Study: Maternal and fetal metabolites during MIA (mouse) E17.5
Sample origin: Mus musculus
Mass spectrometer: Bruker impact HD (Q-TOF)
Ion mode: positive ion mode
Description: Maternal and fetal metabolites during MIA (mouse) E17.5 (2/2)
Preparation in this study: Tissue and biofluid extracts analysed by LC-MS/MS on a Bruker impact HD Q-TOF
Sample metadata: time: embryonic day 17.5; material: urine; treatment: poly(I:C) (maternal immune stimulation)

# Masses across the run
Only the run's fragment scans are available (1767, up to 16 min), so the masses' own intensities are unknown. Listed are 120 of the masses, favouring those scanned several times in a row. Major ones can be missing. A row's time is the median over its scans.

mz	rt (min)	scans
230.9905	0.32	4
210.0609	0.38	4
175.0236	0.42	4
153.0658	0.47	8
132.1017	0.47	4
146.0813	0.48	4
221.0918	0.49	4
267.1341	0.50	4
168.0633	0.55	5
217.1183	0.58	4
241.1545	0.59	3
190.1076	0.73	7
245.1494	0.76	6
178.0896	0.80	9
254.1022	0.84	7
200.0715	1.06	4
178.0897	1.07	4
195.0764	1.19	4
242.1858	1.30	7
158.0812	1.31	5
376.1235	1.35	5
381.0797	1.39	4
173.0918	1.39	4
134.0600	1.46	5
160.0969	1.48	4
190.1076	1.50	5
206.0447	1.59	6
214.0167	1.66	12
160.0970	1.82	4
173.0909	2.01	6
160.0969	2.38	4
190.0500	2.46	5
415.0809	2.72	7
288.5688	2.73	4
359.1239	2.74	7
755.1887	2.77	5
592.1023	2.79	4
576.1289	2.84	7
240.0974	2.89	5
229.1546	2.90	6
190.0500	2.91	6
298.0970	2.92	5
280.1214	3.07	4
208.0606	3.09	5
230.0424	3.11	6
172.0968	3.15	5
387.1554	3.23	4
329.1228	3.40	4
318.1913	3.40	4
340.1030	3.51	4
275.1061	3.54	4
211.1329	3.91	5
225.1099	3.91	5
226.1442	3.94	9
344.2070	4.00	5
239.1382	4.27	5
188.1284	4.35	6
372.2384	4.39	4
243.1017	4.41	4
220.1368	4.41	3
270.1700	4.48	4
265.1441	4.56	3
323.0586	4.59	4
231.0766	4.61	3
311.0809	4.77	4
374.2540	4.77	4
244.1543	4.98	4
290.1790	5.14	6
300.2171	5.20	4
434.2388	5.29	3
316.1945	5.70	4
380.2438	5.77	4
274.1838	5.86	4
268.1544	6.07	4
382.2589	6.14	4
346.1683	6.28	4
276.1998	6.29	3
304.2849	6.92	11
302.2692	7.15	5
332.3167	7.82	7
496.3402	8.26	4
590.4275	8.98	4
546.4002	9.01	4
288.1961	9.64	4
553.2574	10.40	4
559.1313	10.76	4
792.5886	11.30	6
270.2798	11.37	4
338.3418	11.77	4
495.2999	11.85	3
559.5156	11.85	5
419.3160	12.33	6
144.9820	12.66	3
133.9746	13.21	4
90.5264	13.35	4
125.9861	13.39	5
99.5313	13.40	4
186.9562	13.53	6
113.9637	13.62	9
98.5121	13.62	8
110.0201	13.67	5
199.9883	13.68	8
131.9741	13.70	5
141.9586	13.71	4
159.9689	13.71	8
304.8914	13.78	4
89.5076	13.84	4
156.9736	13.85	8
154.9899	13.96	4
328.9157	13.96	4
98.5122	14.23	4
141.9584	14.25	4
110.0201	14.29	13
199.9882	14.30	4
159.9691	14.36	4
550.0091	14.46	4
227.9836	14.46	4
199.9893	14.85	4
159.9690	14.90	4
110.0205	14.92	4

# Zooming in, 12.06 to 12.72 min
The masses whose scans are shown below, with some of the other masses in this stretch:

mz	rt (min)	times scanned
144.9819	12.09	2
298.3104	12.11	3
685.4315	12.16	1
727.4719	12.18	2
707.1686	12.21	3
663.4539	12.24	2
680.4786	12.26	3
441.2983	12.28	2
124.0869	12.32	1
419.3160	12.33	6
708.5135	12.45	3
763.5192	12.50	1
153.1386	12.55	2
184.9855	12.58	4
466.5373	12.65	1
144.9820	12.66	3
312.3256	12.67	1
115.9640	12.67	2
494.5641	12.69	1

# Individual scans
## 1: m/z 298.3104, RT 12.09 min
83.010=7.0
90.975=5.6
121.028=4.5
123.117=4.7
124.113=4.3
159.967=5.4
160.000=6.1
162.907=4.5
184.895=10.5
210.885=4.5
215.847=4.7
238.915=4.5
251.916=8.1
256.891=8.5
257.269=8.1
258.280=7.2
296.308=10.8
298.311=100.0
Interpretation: Ion formula probably C19H40NO+.

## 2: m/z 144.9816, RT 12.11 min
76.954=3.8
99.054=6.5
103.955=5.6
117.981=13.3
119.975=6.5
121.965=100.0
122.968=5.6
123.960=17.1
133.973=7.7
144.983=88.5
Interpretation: Reads as inorganic or metal-containing ion.

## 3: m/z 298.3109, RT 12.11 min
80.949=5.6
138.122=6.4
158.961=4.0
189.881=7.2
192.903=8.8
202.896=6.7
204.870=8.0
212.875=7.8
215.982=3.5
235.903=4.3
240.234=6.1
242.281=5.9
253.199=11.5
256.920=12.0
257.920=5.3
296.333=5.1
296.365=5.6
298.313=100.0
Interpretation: Ion formula probably C19H40NO+.

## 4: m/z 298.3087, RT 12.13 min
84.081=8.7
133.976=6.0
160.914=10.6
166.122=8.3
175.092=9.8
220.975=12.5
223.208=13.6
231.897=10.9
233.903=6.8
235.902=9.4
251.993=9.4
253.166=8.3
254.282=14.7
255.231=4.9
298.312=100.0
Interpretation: Ion formula probably C19H40NO+. A better scan would help confirm this.

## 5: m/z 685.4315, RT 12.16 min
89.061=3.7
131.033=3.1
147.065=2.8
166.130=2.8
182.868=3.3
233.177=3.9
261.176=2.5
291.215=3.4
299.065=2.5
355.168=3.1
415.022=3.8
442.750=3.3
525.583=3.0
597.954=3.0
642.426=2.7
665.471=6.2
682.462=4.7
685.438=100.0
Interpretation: Ion formula probably C42H63NaO4P+. Another ion of the same compound would help confirm this.

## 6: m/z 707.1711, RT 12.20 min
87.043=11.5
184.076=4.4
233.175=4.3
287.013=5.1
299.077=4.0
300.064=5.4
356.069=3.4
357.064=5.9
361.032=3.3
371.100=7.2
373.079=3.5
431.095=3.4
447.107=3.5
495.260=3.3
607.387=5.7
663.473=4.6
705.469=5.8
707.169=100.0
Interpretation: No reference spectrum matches. Formula: undetermined. Low-mass fragments fit 87.043 C4H7O2+.

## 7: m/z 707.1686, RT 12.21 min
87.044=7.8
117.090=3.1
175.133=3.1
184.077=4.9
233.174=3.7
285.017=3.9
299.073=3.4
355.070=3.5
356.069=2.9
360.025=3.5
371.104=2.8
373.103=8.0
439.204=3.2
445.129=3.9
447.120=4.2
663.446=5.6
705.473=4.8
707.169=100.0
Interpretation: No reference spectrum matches. Formula: undetermined. Low-mass fragments fit 87.044 C4H7O2+.

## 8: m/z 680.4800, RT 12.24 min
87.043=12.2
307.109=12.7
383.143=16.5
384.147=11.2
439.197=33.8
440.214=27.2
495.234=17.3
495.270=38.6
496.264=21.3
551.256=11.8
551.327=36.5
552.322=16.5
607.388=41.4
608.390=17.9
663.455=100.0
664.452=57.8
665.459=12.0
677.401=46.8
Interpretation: Ion formula probably C42H67NO4P+. Likely class: Organic phosphoric acids and derivatives.
Assigned peaks:
  m/z 664.452 C41H63NO4P+ (loss of CH4)
  m/z 663.455 C42H64O4P+ (loss of NH3)
  m/z 607.388 C38H56O4P+ (loss of C4H11N)
  m/z 552.322 C33H47NO4P+ (loss of C9H20)
  m/z 551.327 C34H48O4P+ (loss of C8H19N)
  m/z 496.264 C29H39NO4P+ (loss of C13H28)
  m/z 383.143 C22H24O4P+
  m/z 307.109 C16H20O4P+

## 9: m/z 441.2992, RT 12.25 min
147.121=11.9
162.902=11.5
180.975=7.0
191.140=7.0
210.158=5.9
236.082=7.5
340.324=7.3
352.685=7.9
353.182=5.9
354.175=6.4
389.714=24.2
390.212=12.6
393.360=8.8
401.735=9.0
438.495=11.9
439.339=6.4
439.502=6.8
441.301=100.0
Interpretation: Ion formula C26H42NaO4+; adduct and structure open. Another ion of the same compound would help confirm this.

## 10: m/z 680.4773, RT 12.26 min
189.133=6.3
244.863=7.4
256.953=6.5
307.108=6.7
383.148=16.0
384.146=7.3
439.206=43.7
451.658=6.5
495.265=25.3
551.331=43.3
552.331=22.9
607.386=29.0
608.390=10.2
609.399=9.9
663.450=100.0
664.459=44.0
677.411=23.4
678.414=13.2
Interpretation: Likely Tris(2,4-di-tert-butylphenyl)phosphate, CC(C)(C)c1ccc(OP(=O)(Oc2ccc(C(C)(C)C)cc2C(C)(C)C)Oc2ccc(C(C)(C)C)cc2C(C)(C)C)c(C(C)(C)C)c1 (C42H63O4P, [M+NH4]+).
Assigned peaks:
  m/z 663.450 C42H64O4P+ (loss of NH3)
  m/z 607.386 C38H56O4P+ (loss of C4H11N)
  m/z 551.331 C34H48O4P+ (loss of C8H19N)
  m/z 495.265 C30H40O4P+ (loss of C12H27N)
  m/z 439.206 C26H32O4P+
  m/z 307.108 C16H20O4P+
Chance of each structure for C42H63O4P [M+NH4]+:
  Tris(2,4-di-tert-butylphenyl)phosphate, CC(C)(C)c1ccc(OP(=O)(Oc2ccc(C(C)(C)C)cc2C(C)(C)C)Oc2ccc(C(C)(C)C)cc2C(C)(C)C)c(C(C)(C)C)c1 (80%)
  something else (20%)

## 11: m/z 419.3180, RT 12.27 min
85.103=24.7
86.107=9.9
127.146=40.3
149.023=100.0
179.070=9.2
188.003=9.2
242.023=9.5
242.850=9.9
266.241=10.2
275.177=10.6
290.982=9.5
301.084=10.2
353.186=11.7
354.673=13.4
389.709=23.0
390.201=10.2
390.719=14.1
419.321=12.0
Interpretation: Ion formula probably C26H43O4+. Much of the strong signal is not assigned to this ion.

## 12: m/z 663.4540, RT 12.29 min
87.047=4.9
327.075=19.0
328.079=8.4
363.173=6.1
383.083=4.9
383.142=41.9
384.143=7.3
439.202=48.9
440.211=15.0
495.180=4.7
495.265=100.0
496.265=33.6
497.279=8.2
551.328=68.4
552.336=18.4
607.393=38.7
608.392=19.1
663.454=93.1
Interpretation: Elutes with scan 10, and the two masses fit one molecule, C42H63O4P, as [M+NH4]+ there and [M+H]+ here. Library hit: Tris(2,4-di-tert-butylphenyl)phosphate; C42H63O4P; [M+H]+; c1(OP(=O)(Oc2ccc(C(C)(C)C)cc2C(C)(C)C)Oc2ccc(C(C)(C)C)cc2C(C)(C)C)ccc(C(C)(C)C)cc1C(C)(C)C. Belongs to Organic acids and derivatives > Organic phosphoric acids and derivatives.
Assigned peaks:
  m/z 663.454 precursor
  m/z 607.393 C38H56O4P+ (loss of C4H8)
  m/z 551.328 C34H48O4P+ (loss of C8H16)
  m/z 495.265 C30H40O4P+ (loss of C12H24)
  m/z 439.202 C26H32O4P+
  m/z 383.142 C22H24O4P+

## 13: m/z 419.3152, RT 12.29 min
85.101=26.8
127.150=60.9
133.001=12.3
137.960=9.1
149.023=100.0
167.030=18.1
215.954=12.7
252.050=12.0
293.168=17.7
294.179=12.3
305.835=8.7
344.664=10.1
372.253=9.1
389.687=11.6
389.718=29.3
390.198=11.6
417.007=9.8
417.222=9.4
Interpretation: Ion formula C26H43O4+; adduct and structure open. Much of the strong signal is not assigned to this ion.

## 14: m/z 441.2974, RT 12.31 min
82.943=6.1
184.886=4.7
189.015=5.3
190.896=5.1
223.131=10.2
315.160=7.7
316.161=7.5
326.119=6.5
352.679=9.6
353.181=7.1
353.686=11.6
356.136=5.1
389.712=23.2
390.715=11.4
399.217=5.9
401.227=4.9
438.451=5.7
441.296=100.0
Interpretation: Ion formula C26H42NaO4+; adduct and structure open. Another ion of the same compound would help confirm this.

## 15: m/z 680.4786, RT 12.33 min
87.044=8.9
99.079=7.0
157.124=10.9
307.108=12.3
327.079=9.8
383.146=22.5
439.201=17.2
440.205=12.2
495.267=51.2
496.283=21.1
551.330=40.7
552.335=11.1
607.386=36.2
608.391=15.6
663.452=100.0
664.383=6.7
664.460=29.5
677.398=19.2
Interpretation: Likely Tris(2,4-di-tert-butylphenyl)phosphate, CC(C)(C)c1ccc(OP(=O)(Oc2ccc(C(C)(C)C)cc2C(C)(C)C)Oc2ccc(C(C)(C)C)cc2C(C)(C)C)c(C(C)(C)C)c1 (C42H63O4P, [M+NH4]+).
Assigned peaks:
  m/z 663.452 C42H64O4P+ (loss of NH3)
  m/z 551.330 C34H48O4P+ (loss of C8H19N)
  m/z 495.267 C30H40O4P+ (loss of C12H27N)
  m/z 439.201 C26H32O4P+
  m/z 307.108 C16H20O4P+
Chance of each structure for C42H63O4P [M+NH4]+:
  Tris(2,4-di-tert-butylphenyl)phosphate, CC(C)(C)c1ccc(OP(=O)(Oc2ccc(C(C)(C)C)cc2C(C)(C)C)Oc2ccc(C(C)(C)C)cc2C(C)(C)C)c(C(C)(C)C)c1 (74%)
  something else (26%)

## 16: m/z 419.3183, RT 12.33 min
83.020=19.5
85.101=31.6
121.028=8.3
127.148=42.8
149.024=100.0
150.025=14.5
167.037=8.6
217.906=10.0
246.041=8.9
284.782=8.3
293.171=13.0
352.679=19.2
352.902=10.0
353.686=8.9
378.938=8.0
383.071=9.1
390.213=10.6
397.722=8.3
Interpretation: Ion formula probably C26H43O4+. Likely class: Benzene and substituted derivatives.
Assigned peaks:
  m/z 149.024 C8H5O3+
  m/z 127.148 C9H19+
  m/z 121.028 C7H5O2+
  m/z 85.101 C6H13+

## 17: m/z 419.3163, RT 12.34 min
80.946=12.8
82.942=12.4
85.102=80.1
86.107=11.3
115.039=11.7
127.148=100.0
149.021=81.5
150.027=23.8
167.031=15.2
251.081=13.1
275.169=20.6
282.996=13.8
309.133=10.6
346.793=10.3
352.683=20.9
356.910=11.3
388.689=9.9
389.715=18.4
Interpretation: Likely formula C26H42O4 ([M+H]+, ion C26H43O4+). Much of the strong signal is not assigned to this ion.

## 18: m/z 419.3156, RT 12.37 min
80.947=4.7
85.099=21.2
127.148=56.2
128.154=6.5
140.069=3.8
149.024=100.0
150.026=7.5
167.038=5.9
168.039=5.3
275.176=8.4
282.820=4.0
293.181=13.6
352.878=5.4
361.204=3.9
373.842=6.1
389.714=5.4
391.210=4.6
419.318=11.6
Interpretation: Ion formula C26H43O4+; adduct and structure open. Likely class: Benzene and substituted derivatives. A better scan would help confirm this.
Assigned peaks:
  m/z 419.318 precursor
  m/z 149.024 C8H5O3+
  m/z 127.148 C9H19+
Chance of each structure for C26H42O4 [M+H]+:
  Diisononyl phthalate, CC(C)CCCCCCOC(=O)c1ccccc1C(=O)OCCCCCCC(C)C (20%)
  bis(4,5-dimethylheptyl) benzene-1,2-dicarboxylate, CCC(C)C(C)CCCOC(=O)c1ccccc1C(=O)OCCCC(C)C(C)CC (4%)
  bis(3,4,4-trimethylhexyl) benzene-1,2-dicarboxylate, CCC(C)(C)C(C)CCOC(=O)c1ccccc1C(=O)OCCC(C)C(C)(C)CC (3%)
  bis(4,5,5-trimethylhexyl) benzene-1,2-dicarboxylate, CC(CCCOC(=O)c1ccccc1C(=O)OCCCC(C)C(C)(C)C)C(C)(C)C (3%)
  Octyl decyl phthalate, CCCCCCCCCCOC(=O)c1ccccc1C(=O)OCCCCCCCC (3%)
  something else (67%)

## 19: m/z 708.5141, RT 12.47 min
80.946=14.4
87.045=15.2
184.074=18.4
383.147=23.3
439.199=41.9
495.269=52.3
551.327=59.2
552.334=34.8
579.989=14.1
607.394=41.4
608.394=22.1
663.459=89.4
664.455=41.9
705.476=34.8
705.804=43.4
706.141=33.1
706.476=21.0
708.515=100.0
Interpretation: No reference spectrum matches. Formula: undetermined. Precursor loses C2H7N to 663.459. Low-mass fragments fit 87.045 C4H7O2+.

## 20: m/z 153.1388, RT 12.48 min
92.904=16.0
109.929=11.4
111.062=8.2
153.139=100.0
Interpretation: Ion formula probably C9H17N2+. A better scan would help confirm this.

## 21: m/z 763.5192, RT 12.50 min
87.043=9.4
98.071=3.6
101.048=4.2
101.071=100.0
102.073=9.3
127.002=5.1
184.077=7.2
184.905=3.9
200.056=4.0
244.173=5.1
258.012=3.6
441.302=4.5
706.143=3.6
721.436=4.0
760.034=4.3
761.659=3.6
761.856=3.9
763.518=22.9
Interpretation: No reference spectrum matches. Formula: undetermined. Low-mass fragments fit 101.071 C4H9N2O+, 87.043 C4H7O2+.

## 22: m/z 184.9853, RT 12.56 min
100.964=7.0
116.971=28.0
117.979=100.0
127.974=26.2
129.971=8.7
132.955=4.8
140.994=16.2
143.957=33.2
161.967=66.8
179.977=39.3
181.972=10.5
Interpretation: Reads as inorganic or metal-containing ion.

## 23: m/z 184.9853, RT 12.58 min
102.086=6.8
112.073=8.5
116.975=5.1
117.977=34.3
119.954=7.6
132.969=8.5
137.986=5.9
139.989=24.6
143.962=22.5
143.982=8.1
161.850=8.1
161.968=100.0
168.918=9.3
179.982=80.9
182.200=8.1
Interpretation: Reads as inorganic or metal-containing ion.

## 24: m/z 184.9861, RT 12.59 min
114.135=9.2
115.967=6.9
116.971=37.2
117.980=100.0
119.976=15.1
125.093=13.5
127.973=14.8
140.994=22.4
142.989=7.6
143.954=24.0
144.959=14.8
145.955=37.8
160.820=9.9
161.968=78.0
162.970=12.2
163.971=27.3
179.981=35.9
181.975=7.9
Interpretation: Reads as inorganic or metal-containing ion.

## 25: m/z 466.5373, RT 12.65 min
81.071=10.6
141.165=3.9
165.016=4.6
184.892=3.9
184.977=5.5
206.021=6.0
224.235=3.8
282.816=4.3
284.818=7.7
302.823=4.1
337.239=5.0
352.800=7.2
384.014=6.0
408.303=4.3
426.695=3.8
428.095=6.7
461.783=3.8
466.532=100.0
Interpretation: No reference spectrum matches. Formula: undetermined. Low-mass fragments fit 141.165 C10H21+, 81.071 C6H9+.

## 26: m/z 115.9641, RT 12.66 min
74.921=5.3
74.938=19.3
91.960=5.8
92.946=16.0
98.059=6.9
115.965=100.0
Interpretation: Reads as inorganic or metal-containing ion. A better scan would help confirm this.

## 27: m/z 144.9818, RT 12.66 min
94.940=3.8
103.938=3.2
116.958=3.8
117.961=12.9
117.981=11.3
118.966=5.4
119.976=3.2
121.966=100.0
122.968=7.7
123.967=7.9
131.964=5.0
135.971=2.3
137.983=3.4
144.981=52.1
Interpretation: Reads as inorganic or metal-containing ion.

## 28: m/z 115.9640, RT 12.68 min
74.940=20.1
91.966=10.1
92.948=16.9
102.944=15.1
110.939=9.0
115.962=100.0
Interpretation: Reads as inorganic or metal-containing ion. A better scan would help confirm this.

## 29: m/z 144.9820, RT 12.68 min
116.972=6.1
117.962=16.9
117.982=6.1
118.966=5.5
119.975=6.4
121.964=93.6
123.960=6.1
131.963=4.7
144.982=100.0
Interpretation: Reads as inorganic or metal-containing ion.

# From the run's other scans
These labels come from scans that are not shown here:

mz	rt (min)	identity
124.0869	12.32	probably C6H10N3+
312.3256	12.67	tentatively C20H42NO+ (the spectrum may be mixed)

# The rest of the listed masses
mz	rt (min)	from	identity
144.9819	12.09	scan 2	probably an inorganic or metal-containing ion
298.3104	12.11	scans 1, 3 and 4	tentatively C19H40NO+
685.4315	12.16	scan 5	tentatively C42H63NaO4P+
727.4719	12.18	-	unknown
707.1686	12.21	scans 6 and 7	unknown
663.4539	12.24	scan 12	putatively Tris(2,4-di-tert-butylphenyl)phosphate, C42H63O4P [M+H]+, usually a lab contaminant
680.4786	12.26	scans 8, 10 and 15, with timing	probably [M+NH4]+ of the molecule that gives 663.4539 (putatively Tris(2,4-di-tert-butylphenyl)phosphate), usually a lab contaminant
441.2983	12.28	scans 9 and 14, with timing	probably [M+Na]+ of the molecule that gives 419.3160 (C26H42O4)
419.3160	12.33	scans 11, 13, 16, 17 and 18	probably C26H42O4 [M+H]+ (the spectrum may be mixed)
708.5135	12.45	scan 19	unknown
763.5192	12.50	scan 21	unknown
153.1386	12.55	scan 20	tentatively C9H17N2+
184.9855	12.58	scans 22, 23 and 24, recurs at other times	probably an inorganic or metal-containing ion (perhaps background, or a peak's tail)
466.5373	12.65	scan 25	unknown
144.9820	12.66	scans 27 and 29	probably an inorganic or metal-containing ion
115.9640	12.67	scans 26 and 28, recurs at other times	probably an inorganic or metal-containing ion (perhaps background, or a peak's tail)
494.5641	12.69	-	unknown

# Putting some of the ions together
- At 12.24 min, 2 masses probably come from one molecule, putatively Tris(2,4-di-tert-butylphenyl)phosphate (C42H63O4P), usually a lab contaminant: 663.4539 [M+H]+ and 680.4786 [M+NH4]+.
- At 12.33 min, 2 masses probably come from one molecule, C26H42O4: 419.3160 [M+H]+ and 441.2983 [M+Na]+.